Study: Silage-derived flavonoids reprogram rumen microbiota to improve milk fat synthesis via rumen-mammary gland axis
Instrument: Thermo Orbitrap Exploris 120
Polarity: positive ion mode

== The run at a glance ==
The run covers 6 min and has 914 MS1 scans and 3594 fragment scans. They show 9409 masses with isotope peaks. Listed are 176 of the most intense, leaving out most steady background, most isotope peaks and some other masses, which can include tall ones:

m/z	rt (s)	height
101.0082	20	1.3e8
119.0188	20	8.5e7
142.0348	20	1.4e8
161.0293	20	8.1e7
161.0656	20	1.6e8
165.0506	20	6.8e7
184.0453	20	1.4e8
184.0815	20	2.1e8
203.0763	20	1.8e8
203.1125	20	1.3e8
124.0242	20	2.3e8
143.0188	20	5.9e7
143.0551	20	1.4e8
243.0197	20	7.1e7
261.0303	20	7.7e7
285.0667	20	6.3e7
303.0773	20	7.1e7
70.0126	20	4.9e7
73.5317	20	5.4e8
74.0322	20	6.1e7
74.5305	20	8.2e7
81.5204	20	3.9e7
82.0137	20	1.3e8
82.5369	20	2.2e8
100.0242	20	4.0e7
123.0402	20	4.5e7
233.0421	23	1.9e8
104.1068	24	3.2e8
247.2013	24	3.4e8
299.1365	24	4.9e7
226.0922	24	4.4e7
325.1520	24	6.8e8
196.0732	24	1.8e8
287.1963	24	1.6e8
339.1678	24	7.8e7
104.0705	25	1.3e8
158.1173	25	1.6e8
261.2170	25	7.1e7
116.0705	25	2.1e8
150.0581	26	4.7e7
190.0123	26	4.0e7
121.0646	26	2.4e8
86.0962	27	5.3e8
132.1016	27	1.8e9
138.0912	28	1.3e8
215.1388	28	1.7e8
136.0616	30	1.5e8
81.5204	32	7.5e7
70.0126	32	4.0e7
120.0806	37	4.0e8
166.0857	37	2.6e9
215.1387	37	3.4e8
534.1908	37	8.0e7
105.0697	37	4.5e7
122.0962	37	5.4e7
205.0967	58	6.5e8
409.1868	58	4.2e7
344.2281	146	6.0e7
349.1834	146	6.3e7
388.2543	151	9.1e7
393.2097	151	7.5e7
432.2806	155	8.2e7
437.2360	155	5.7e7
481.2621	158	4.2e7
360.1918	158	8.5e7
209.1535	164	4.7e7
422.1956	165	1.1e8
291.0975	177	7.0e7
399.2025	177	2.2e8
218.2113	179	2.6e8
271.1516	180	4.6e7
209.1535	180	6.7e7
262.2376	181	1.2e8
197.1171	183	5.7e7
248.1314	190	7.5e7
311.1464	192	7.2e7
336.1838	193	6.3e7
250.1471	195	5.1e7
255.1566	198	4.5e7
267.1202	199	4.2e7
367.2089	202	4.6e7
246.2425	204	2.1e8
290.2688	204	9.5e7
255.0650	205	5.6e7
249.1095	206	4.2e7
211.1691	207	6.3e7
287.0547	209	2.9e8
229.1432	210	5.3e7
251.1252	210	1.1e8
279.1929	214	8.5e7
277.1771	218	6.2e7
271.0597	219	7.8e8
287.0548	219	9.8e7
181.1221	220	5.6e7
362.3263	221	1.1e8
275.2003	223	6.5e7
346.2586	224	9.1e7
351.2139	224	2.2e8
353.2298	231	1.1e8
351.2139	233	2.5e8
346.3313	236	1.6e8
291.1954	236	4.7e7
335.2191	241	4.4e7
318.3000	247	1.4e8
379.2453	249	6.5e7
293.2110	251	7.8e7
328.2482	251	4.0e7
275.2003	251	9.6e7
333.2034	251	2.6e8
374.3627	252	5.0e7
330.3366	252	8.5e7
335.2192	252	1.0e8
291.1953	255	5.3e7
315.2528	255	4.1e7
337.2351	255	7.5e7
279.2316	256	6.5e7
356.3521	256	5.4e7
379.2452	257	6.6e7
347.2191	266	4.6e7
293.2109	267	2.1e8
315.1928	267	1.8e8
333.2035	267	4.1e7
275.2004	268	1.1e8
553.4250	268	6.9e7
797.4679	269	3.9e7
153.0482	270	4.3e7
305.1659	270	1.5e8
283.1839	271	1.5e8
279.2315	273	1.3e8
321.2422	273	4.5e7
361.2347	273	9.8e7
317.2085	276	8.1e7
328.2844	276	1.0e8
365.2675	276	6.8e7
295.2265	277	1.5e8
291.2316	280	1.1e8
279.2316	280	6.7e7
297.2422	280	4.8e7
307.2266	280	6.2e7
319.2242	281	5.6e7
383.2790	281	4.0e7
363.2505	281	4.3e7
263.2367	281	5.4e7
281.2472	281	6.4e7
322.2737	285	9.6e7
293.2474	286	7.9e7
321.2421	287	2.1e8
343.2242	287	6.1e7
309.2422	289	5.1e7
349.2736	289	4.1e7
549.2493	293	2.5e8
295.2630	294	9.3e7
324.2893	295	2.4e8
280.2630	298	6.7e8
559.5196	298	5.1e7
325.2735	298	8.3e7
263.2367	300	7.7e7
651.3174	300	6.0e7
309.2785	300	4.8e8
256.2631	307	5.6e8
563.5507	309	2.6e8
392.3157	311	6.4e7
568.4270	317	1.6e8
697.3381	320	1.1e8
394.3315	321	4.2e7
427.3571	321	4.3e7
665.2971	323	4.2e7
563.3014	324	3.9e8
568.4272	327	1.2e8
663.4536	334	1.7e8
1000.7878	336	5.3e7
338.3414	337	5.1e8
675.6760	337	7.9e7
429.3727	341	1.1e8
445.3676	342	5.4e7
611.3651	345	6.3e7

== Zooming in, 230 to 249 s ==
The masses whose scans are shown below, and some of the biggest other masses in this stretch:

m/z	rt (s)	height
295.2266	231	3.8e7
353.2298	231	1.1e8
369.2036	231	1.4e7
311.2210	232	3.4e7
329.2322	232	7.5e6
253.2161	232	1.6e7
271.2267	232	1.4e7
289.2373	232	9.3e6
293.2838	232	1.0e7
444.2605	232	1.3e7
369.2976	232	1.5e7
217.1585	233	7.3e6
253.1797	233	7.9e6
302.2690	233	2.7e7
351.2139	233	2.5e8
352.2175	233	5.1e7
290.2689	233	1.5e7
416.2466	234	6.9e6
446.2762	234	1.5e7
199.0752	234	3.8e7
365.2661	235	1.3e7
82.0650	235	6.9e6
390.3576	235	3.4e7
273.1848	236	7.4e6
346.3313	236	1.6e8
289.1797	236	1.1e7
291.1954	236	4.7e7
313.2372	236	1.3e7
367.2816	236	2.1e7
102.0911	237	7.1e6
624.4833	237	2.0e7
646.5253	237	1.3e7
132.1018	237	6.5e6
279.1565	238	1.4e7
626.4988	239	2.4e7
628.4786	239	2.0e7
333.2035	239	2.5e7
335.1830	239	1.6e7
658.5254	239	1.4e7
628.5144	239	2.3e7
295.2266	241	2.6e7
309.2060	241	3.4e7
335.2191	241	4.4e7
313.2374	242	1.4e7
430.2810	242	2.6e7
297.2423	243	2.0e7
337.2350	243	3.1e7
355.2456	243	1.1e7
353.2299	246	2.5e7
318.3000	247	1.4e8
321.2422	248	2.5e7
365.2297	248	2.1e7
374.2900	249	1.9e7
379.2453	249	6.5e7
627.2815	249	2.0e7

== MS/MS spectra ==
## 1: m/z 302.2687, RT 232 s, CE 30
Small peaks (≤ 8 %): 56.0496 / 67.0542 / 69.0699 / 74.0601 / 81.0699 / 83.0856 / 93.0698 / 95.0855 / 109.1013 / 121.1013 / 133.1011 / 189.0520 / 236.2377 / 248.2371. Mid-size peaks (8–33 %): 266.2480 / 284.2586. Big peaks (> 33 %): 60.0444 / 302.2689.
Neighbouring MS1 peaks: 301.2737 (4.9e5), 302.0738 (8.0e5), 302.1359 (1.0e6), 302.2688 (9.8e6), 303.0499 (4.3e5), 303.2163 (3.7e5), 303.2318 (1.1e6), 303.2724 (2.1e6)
Likely formula C17H35NO3 ([M+H]+, ion C17H36NO3+).
Peak formulas, by exact mass:
  302.2689: precursor
  284.2586: C17H34NO2+
  266.2480: C17H32NO+
  95.0855: C7H11+
  81.0699: C6H9+
  60.0444: C2H6NO+

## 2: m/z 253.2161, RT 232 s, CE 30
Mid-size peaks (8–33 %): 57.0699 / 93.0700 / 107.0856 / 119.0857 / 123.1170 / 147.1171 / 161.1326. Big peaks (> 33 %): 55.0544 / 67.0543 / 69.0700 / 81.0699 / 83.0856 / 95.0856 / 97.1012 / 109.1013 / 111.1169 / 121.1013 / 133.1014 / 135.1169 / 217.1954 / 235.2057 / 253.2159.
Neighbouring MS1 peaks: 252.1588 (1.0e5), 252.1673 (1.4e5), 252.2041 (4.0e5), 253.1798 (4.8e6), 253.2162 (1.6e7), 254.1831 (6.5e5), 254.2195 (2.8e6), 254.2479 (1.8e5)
The ion is C16H29O2+. Class: Fatty Acyls.
Peak formulas, by exact mass:
  253.2159: precursor
  235.2057: C16H27O+
  217.1954: C16H25+
  135.1169: C10H15+
  133.1014: C10H13+
  123.1170: C9H15+
  121.1013: C9H13+
  119.0857: C9H11+
  111.1169: C8H15+
  109.1013: C8H13+
  107.0856: C8H11+
  97.1012: C7H13+
  95.0856: C7H11+
  93.0700: C7H9+
  83.0856: C6H11+
  81.0699: C6H9+
  69.0700: C5H9+
  67.0543: C5H7+
  57.0699: C4H9+
  55.0544: C4H7+

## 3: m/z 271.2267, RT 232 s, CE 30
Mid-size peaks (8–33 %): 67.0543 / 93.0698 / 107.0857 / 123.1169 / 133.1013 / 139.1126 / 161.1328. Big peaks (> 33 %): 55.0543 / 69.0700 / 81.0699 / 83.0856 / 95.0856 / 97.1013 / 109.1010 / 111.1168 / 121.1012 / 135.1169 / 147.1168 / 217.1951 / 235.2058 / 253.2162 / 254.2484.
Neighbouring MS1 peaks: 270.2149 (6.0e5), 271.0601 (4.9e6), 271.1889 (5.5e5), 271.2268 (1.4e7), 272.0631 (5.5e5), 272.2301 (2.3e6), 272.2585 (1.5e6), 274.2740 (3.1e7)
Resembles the [M+H]+ spectrum of 16-hydroxypalmitic acid (O=C(O)CCCCCCCCCCCCCCCO, m/z 273.2424); the precursor differs by -H2. Likely C16H30O3, observed as [M+H]+. Most simply two fewer hydrogens (one more ring or double bond), position undetermined. The formula is firmer than the structure.
Peak formulas, by exact mass:
  253.2162: C16H29O2+
  235.2058: C16H27O+
  217.1951: C16H25+
  147.1168: C11H15+
  139.1126: C9H15O+
  135.1169: C10H15+
  133.1013: C10H13+
  123.1169: C9H15+
  121.1012: C9H13+
  111.1168: C8H15+
  109.1010: C8H13+
  107.0857: C8H11+
  97.1013: C7H13+
  95.0856: C7H11+
  93.0698: C7H9+
  83.0856: C6H11+
  81.0699: C6H9+
  69.0700: C5H9+
  67.0543: C5H7+
  55.0543: C4H7+

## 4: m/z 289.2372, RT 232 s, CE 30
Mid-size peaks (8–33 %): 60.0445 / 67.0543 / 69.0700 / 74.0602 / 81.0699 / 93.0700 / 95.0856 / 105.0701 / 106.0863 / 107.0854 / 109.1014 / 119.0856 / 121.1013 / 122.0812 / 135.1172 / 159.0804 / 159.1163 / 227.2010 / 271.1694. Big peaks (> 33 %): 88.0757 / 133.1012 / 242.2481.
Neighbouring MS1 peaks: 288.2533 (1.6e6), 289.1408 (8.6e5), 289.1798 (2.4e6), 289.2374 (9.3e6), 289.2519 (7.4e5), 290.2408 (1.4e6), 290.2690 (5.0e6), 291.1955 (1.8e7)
By mass alone: 88.0757 C4H10NO+, 81.0699 C6H9+, 74.0602 C3H8NO+, 69.0700 C5H9+, 67.0543 C5H7+, 60.0445 C2H6NO+.

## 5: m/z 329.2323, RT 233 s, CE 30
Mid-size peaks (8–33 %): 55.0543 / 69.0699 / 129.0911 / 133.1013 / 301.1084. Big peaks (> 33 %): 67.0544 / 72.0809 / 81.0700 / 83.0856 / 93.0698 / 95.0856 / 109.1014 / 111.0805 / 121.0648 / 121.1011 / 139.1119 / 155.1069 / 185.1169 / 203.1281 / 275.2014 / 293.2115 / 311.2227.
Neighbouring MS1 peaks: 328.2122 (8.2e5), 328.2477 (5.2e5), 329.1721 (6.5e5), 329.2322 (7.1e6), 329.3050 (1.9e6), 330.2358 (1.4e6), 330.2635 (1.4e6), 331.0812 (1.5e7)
The ion is C18H33O5+.
Peak formulas, by exact mass:
  311.2227: C18H31O4+
  293.2115: C18H29O3+
  275.2014: C18H27O2+
  203.1281: C10H19O4+
  185.1169: C10H17O3+
  155.1069: C9H15O2+
  139.1119: C9H15O+
  133.1013: C10H13+
  129.0911: C7H13O2+
  121.1011: C9H13+
  121.0648: C8H9O+
  111.0805: C7H11O+
  109.1014: C8H13+
  95.0856: C7H11+
  93.0698: C7H9+
  83.0856: C6H11+
  81.0700: C6H9+
  69.0699: C5H9+
  67.0544: C5H7+
  55.0543: C4H7+

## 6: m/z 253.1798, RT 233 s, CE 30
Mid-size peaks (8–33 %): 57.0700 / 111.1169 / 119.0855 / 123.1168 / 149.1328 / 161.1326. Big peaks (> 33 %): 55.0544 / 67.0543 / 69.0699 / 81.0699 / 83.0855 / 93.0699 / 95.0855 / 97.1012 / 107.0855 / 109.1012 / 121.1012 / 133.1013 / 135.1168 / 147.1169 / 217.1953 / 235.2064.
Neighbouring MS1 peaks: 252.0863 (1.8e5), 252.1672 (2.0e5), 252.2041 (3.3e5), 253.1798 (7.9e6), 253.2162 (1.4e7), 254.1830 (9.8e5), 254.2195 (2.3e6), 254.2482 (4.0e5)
The ion is C15H25O3+.
Peak formulas, by exact mass:
  161.1326: C12H17+
  149.1328: C11H17+
  147.1169: C11H15+
  135.1168: C10H15+
  133.1013: C10H13+
  123.1168: C9H15+
  121.1012: C9H13+
  119.0855: C9H11+
  111.1169: C8H15+
  109.1012: C8H13+
  107.0855: C8H11+
  97.1012: C7H13+
  95.0855: C7H11+
  93.0699: C7H9+
  83.0855: C6H11+
  81.0699: C6H9+
  69.0699: C5H9+
  67.0543: C5H7+
  57.0700: C4H9+
  55.0544: C4H7+

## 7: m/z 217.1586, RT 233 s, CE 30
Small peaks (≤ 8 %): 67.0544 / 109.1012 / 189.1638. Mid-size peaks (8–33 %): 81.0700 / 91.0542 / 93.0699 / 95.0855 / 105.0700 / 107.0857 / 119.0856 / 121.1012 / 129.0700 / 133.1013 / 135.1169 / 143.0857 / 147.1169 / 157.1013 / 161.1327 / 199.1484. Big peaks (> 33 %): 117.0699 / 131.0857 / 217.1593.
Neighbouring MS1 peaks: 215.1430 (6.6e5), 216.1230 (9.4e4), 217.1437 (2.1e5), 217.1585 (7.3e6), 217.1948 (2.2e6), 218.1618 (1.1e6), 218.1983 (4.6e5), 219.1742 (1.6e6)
The ion is C15H21O+.
Peak formulas, by exact mass:
  217.1593: precursor
  199.1484: C15H19+
  189.1638: C14H21+
  161.1327: C12H17+
  157.1013: C12H13+
  147.1169: C11H15+
  143.0857: C11H11+
  135.1169: C10H15+
  133.1013: C10H13+
  131.0857: C10H11+
  129.0700: C10H9+
  121.1012: C9H13+
  119.0856: C9H11+
  117.0699: C9H9+
  109.1012: C8H13+
  107.0857: C8H11+
  105.0700: C8H9+
  95.0855: C7H11+
  93.0699: C7H9+
  91.0542: C7H7+
  81.0700: C6H9+
  67.0544: C5H7+

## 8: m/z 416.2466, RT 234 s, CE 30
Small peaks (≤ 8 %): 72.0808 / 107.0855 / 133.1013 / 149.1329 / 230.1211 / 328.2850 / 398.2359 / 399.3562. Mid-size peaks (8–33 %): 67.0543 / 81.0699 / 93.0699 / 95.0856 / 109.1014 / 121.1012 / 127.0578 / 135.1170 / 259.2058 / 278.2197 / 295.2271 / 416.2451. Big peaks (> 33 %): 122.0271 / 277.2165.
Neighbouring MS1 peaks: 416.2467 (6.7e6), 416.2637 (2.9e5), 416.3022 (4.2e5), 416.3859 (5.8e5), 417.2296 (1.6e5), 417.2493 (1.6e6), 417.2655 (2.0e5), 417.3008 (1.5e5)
Likely formula C21H37NO5S ([M+H]+, ion C21H38NO5S+).
Peak formulas, by exact mass:
  416.2451: precursor
  398.2359: C21H36NO4S+
  328.2850: C19H38NO3+
  295.2271: C18H31O3+
  277.2165: C18H29O2+
  259.2058: C18H27O+
  230.1211: C11H20NO2S+
  149.1329: C11H17+
  135.1170: C10H15+
  133.1013: C10H13+
  127.0578: C7H11S+
  122.0271: C3H8NO2S+
  121.1012: C9H13+
  109.1014: C8H13+
  107.0855: C8H11+
  95.0856: C7H11+
  93.0699: C7H9+
  81.0699: C6H9+
  72.0808: C4H10N+
  67.0543: C5H7+

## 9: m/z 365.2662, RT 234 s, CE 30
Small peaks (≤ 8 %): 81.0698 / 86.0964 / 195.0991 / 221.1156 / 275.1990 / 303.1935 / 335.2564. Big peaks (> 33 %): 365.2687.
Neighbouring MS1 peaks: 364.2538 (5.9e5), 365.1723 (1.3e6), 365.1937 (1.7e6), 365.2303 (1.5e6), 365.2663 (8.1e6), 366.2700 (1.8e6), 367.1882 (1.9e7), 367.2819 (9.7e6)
Losses from the precursor: CH2O to 335.2564. By mass alone: 86.0964 C5H12N+, 81.0698 C6H9+.

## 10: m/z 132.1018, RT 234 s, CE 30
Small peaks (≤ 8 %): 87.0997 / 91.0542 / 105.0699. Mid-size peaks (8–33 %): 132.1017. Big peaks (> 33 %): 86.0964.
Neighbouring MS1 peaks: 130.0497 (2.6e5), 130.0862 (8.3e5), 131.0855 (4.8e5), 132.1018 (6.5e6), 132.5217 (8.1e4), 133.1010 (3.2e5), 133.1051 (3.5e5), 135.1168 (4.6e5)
The ion is C6H14NO2+. Class: Carboxylic acids and derivatives. Possibly formed in the source.
Peak formulas, by exact mass:
  132.1017: precursor
  86.0964: C5H12N+

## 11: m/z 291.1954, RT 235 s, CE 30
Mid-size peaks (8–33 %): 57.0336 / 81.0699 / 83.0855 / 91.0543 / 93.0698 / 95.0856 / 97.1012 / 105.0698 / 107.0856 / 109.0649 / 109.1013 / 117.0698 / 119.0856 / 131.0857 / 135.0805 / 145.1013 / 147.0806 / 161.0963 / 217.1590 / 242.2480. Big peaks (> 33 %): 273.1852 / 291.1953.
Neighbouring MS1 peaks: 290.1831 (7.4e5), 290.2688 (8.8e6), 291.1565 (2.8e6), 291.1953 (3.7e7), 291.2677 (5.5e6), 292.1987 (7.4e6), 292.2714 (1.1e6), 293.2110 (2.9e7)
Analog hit: FA 18:2;O3 | [M+H-2H2O]+ | delta -2.0157 | -H2. Ion formula C18H27O3+. The scaffold is a hypothesis.
Peak formulas, by exact mass:
  291.1953: precursor
  273.1852: C18H25O2+
  161.0963: C11H13O+
  147.0806: C10H11O+
  145.1013: C11H13+
  135.0805: C9H11O+
  131.0857: C10H11+
  119.0856: C9H11+
  117.0698: C9H9+
  109.1013: C8H13+
  109.0649: C7H9O+
  107.0856: C8H11+
  105.0698: C8H9+
  97.1012: C7H13+
  95.0856: C7H11+
  93.0698: C7H9+
  91.0543: C7H7+
  83.0855: C6H11+
  81.0699: C6H9+

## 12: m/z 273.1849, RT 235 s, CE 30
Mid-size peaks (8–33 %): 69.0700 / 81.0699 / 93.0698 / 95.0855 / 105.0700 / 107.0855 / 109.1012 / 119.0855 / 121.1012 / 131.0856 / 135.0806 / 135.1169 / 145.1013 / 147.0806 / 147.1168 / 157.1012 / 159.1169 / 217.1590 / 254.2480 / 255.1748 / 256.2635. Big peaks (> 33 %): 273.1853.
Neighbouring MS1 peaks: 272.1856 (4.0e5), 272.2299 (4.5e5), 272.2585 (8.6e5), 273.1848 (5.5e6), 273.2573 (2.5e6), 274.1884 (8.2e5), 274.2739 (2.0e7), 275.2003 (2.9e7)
Elutes with scan 11, whose fragments include this mass, so it may be a piece broken off in the ion source. Without that clue: The ion is C18H25O2+.
Peak formulas, by exact mass:
  273.1853: precursor
  255.1748: C18H23O+
  217.1590: C15H21O+
  159.1169: C12H15+
  157.1012: C12H13+
  147.1168: C11H15+
  147.0806: C10H11O+
  145.1013: C11H13+
  135.1169: C10H15+
  135.0806: C9H11O+
  131.0856: C10H11+
  121.1012: C9H13+
  119.0855: C9H11+
  109.1012: C8H13+
  107.0855: C8H11+
  105.0700: C8H9+
  95.0855: C7H11+
  93.0698: C7H9+
  81.0699: C6H9+
  69.0700: C5H9+

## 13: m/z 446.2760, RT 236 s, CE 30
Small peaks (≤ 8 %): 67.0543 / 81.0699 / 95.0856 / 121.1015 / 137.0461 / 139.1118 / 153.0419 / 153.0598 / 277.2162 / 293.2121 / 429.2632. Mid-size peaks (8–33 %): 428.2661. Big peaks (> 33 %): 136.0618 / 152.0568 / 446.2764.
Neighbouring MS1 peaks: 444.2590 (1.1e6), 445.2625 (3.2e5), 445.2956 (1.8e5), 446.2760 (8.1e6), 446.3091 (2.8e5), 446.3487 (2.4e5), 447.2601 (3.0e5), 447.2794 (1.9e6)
Losses from the precursor: H2O to 428.2661. Formula candidates: C23H36N5O4+ 0.80. If right, neutral C23H35N5O4, [M+H]+. If C23H36N5O4+: assigned ions: 428.2661 C23H34N5O3+, 152.0568 C5H6N5O+, 136.0618 C5H6N5+.

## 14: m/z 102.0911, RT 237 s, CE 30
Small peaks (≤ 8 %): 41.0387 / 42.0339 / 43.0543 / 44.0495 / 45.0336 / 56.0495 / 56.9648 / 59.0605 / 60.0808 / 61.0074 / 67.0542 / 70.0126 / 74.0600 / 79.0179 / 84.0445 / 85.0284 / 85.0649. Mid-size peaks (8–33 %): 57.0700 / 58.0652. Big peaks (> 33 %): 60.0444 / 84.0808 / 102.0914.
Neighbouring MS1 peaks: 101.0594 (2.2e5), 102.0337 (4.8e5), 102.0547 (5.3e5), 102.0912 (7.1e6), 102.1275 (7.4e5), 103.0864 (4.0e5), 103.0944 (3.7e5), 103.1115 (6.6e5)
The ion is C5H12NO+.
Peak formulas, by exact mass:
  102.0914: precursor
  85.0649: C5H9O+
  84.0808: C5H10N+
  60.0808: C3H10N+
  60.0444: C2H6NO+
  58.0652: C3H8N+
  57.0700: C4H9+
  56.0495: C3H6N+
  43.0543: C3H7+
  42.0339: C2H4N+
  41.0387: C3H5+

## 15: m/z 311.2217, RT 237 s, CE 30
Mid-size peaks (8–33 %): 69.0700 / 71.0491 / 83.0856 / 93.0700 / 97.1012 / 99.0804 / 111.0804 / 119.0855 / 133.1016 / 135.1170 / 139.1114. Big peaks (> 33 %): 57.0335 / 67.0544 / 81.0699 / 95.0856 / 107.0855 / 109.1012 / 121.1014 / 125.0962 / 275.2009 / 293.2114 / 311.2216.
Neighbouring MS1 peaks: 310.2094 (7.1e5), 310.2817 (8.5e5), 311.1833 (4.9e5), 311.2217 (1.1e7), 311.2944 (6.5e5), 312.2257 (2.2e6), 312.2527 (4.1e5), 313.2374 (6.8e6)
Comes out with scan 5, and together they fit one molecule, C18H32O5, as [M+H]+ there and [M+H-H2O]+ here. So this ion is probably C18H31O4+.
Peak formulas, by exact mass:
  311.2216: precursor
  293.2114: C18H29O3+
  275.2009: C18H27O2+
  139.1114: C9H15O+
  135.1170: C10H15+
  133.1016: C10H13+
  125.0962: C8H13O+
  121.1014: C9H13+
  119.0855: C9H11+
  111.0804: C7H11O+
  109.1012: C8H13+
  107.0855: C8H11+
  99.0804: C6H11O+
  97.1012: C7H13+
  95.0856: C7H11+
  93.0700: C7H9+
  83.0856: C6H11+
  81.0699: C6H9+
  71.0491: C4H7O+
  69.0700: C5H9+
  67.0544: C5H7+
  57.0335: C3H5O+

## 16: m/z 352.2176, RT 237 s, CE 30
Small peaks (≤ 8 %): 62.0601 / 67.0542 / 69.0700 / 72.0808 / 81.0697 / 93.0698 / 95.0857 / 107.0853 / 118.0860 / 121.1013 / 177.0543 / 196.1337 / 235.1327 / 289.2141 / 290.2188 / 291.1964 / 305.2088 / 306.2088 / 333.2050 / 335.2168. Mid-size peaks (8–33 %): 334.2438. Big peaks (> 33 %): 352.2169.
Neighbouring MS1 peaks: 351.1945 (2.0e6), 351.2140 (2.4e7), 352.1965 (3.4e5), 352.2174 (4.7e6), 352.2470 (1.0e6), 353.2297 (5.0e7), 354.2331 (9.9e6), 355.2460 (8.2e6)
The ion is C18H32NaO5+. What was isolated is the M+1 isotope of that ion.

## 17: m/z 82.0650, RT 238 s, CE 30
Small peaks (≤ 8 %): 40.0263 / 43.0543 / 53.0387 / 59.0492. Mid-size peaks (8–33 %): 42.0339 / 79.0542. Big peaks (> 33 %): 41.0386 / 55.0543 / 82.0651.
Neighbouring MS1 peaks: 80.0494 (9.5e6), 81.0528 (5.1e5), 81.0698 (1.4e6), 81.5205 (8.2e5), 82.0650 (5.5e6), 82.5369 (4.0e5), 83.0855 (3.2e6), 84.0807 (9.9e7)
The ion is C5H8N+.
Peak formulas, by exact mass:
  82.0651: precursor
  55.0543: C4H7+
  42.0339: C2H4N+
  41.0386: C3H5+

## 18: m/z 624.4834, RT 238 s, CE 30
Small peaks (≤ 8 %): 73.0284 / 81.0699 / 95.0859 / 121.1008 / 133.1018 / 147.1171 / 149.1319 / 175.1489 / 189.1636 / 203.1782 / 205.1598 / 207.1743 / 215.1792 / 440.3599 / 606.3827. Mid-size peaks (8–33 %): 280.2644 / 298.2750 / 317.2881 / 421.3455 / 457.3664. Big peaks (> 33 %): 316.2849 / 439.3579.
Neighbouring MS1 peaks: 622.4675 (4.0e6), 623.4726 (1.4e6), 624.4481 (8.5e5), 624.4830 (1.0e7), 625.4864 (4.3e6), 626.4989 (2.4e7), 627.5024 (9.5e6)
By mass alone: 133.1018 C10H13+, 121.1008 C9H13+, 95.0859 C7H11+, 73.0284 C3H5O2+.

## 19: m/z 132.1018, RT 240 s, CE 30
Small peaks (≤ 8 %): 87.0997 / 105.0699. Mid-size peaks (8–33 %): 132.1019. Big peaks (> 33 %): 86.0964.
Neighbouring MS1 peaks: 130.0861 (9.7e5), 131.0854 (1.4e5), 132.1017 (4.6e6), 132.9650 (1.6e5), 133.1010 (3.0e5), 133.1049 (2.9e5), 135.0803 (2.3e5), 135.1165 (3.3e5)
Likely formula C6H13NO2 ([M+H]+, ion C6H14NO2+). Class: Carboxylic acids and derivatives.
Peak formulas, by exact mass:
  132.1019: precursor
  86.0964: C5H12N+
Candidates for C6H13NO2 [M+H]+, with the chance of each:
  0.07 2-(propylamino)propanoic acid, CCCNC(C)C(=O)O
  0.07 Leucine, CC(C)CC(N)C(=O)O
  0.86 none of these

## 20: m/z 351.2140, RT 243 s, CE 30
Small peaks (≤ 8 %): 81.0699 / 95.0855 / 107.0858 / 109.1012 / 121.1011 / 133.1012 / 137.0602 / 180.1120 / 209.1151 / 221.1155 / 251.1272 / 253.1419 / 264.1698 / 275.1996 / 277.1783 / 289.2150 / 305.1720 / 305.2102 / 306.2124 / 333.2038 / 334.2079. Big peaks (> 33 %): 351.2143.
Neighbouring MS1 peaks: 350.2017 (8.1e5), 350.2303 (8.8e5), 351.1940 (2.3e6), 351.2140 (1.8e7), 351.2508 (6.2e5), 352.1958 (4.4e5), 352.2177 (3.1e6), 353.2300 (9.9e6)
Comes out with scan 5, and together they fit one molecule, C18H32O5, as [M+H]+ there and [M+Na]+ here. So this ion is probably C18H32NaO5+.
Peak formulas, by exact mass:
  351.2143: precursor
  333.2038: C18H30NaO4+
  305.1720: C16H26NaO4+
  289.2150: C17H30NaO2+
  277.1783: C15H26NaO3+
  275.1996: C18H27O2+
  253.1419: C12H22NaO4+
  221.1155: C11H18NaO3+
  209.1151: C10H18NaO3+
  137.0602: C8H9O2+
  133.1012: C10H13+
  121.1011: C9H13+
  109.1012: C8H13+
  107.0858: C8H11+
  95.0855: C7H11+
  81.0699: C6H9+

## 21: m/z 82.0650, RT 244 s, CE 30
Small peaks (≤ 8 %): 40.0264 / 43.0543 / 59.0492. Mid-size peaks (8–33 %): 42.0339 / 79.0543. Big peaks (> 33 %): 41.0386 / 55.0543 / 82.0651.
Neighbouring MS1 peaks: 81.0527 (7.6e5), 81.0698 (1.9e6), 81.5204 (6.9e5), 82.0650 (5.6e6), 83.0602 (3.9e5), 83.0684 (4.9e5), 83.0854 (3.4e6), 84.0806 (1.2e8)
The ion is C5H8N+.
Peak formulas, by exact mass:
  82.0651: precursor
  55.0543: C4H7+
  42.0339: C2H4N+
  41.0386: C3H5+

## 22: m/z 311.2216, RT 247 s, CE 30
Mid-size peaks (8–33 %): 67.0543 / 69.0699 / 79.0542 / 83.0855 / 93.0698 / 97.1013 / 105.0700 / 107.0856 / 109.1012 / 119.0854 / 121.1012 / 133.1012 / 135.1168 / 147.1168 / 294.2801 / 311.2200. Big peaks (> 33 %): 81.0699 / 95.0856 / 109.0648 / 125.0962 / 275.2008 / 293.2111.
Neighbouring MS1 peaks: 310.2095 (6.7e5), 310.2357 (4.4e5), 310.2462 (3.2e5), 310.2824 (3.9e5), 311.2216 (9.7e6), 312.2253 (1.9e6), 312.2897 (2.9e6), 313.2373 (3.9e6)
This mass peaks at the same time as that of scan 5, and together they fit one molecule, C18H32O5, as [M+H]+ there and [M+H-H2O]+ here. The ion is then C18H31O4+.
Peak formulas, by exact mass:
  311.2200: precursor
  293.2111: C18H29O3+
  275.2008: C18H27O2+
  147.1168: C11H15+
  135.1168: C10H15+
  133.1012: C10H13+
  125.0962: C8H13O+
  121.1012: C9H13+
  119.0854: C9H11+
  109.1012: C8H13+
  109.0648: C7H9O+
  107.0856: C8H11+
  105.0700: C8H9+
  97.1013: C7H13+
  95.0856: C7H11+
  93.0698: C7H9+
  83.0855: C6H11+
  81.0699: C6H9+
  79.0542: C6H7+
  69.0699: C5H9+
  67.0543: C5H7+

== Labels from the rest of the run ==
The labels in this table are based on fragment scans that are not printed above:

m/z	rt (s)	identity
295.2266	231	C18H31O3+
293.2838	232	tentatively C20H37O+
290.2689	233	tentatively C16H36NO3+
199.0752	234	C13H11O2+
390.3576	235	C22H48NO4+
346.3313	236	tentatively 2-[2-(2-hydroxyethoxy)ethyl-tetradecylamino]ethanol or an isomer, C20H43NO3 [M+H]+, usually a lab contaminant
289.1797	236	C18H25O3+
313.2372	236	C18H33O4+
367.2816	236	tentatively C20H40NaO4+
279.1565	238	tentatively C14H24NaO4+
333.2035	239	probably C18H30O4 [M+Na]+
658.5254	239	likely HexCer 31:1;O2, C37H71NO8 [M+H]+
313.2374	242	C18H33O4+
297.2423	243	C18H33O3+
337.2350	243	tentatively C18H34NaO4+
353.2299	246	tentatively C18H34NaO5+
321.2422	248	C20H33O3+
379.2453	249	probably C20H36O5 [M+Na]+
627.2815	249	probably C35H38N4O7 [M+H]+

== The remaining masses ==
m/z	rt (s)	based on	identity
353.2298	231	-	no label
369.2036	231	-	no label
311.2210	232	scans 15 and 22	C18H31O4+
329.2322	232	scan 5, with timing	probably [M+H]+ of the molecule that gives 351.2139 (C18H32O5)
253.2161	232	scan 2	C16H29O2+
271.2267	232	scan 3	probably C16H30O3 [M+H]+
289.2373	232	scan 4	no label
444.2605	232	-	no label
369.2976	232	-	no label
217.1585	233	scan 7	C15H21O+
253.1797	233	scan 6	C15H25O3+
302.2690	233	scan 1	probably C17H35NO3 [M+H]+
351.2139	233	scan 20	probably C18H32O5 [M+Na]+
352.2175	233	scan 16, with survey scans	probably an isotope peak of 351.2139
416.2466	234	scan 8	probably C21H37NO5S [M+H]+
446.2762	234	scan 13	no label
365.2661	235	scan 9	no label
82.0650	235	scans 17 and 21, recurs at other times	C5H8N+ (perhaps background, or a peak's tail)
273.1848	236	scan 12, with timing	C18H25O2+, probably an in-source fragment of the molecule that gives 291.1954 (C18H27O3+)
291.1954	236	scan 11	C18H27O3+
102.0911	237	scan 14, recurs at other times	C5H12NO+ (perhaps background, or a peak's tail)
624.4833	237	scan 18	no label
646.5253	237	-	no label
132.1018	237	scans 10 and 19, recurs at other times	probably C6H13NO2 [M+H]+ (perhaps background, or a peak's tail)
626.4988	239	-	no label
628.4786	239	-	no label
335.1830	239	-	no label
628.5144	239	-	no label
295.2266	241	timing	probably [M+H-H2O]+ of the molecule that gives 313.2374 (C18H32O4)
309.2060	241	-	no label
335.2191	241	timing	probably [M+Na]+ of the molecule that gives 313.2374 (C18H32O4)
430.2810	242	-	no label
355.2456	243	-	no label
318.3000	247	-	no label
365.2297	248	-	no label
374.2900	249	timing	probably [M+NH4]+ of the molecule that gives 379.2453 (C20H36O5)

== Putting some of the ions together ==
- At 233 s, 2 masses probably come from one molecule, C18H32O5: 351.2139 [M+Na]+ and 329.2322 [M+H]+.
- At 242 s, 3 masses probably come from one molecule, C18H32O4: 313.2374 [M+H]+, 335.2191 [M+Na]+ and 295.2266 [M+H-H2O]+.
- At 249 s, 2 masses probably come from one molecule, C20H36O5: 379.2453 [M+Na]+ and 374.2900 [M+NH4]+.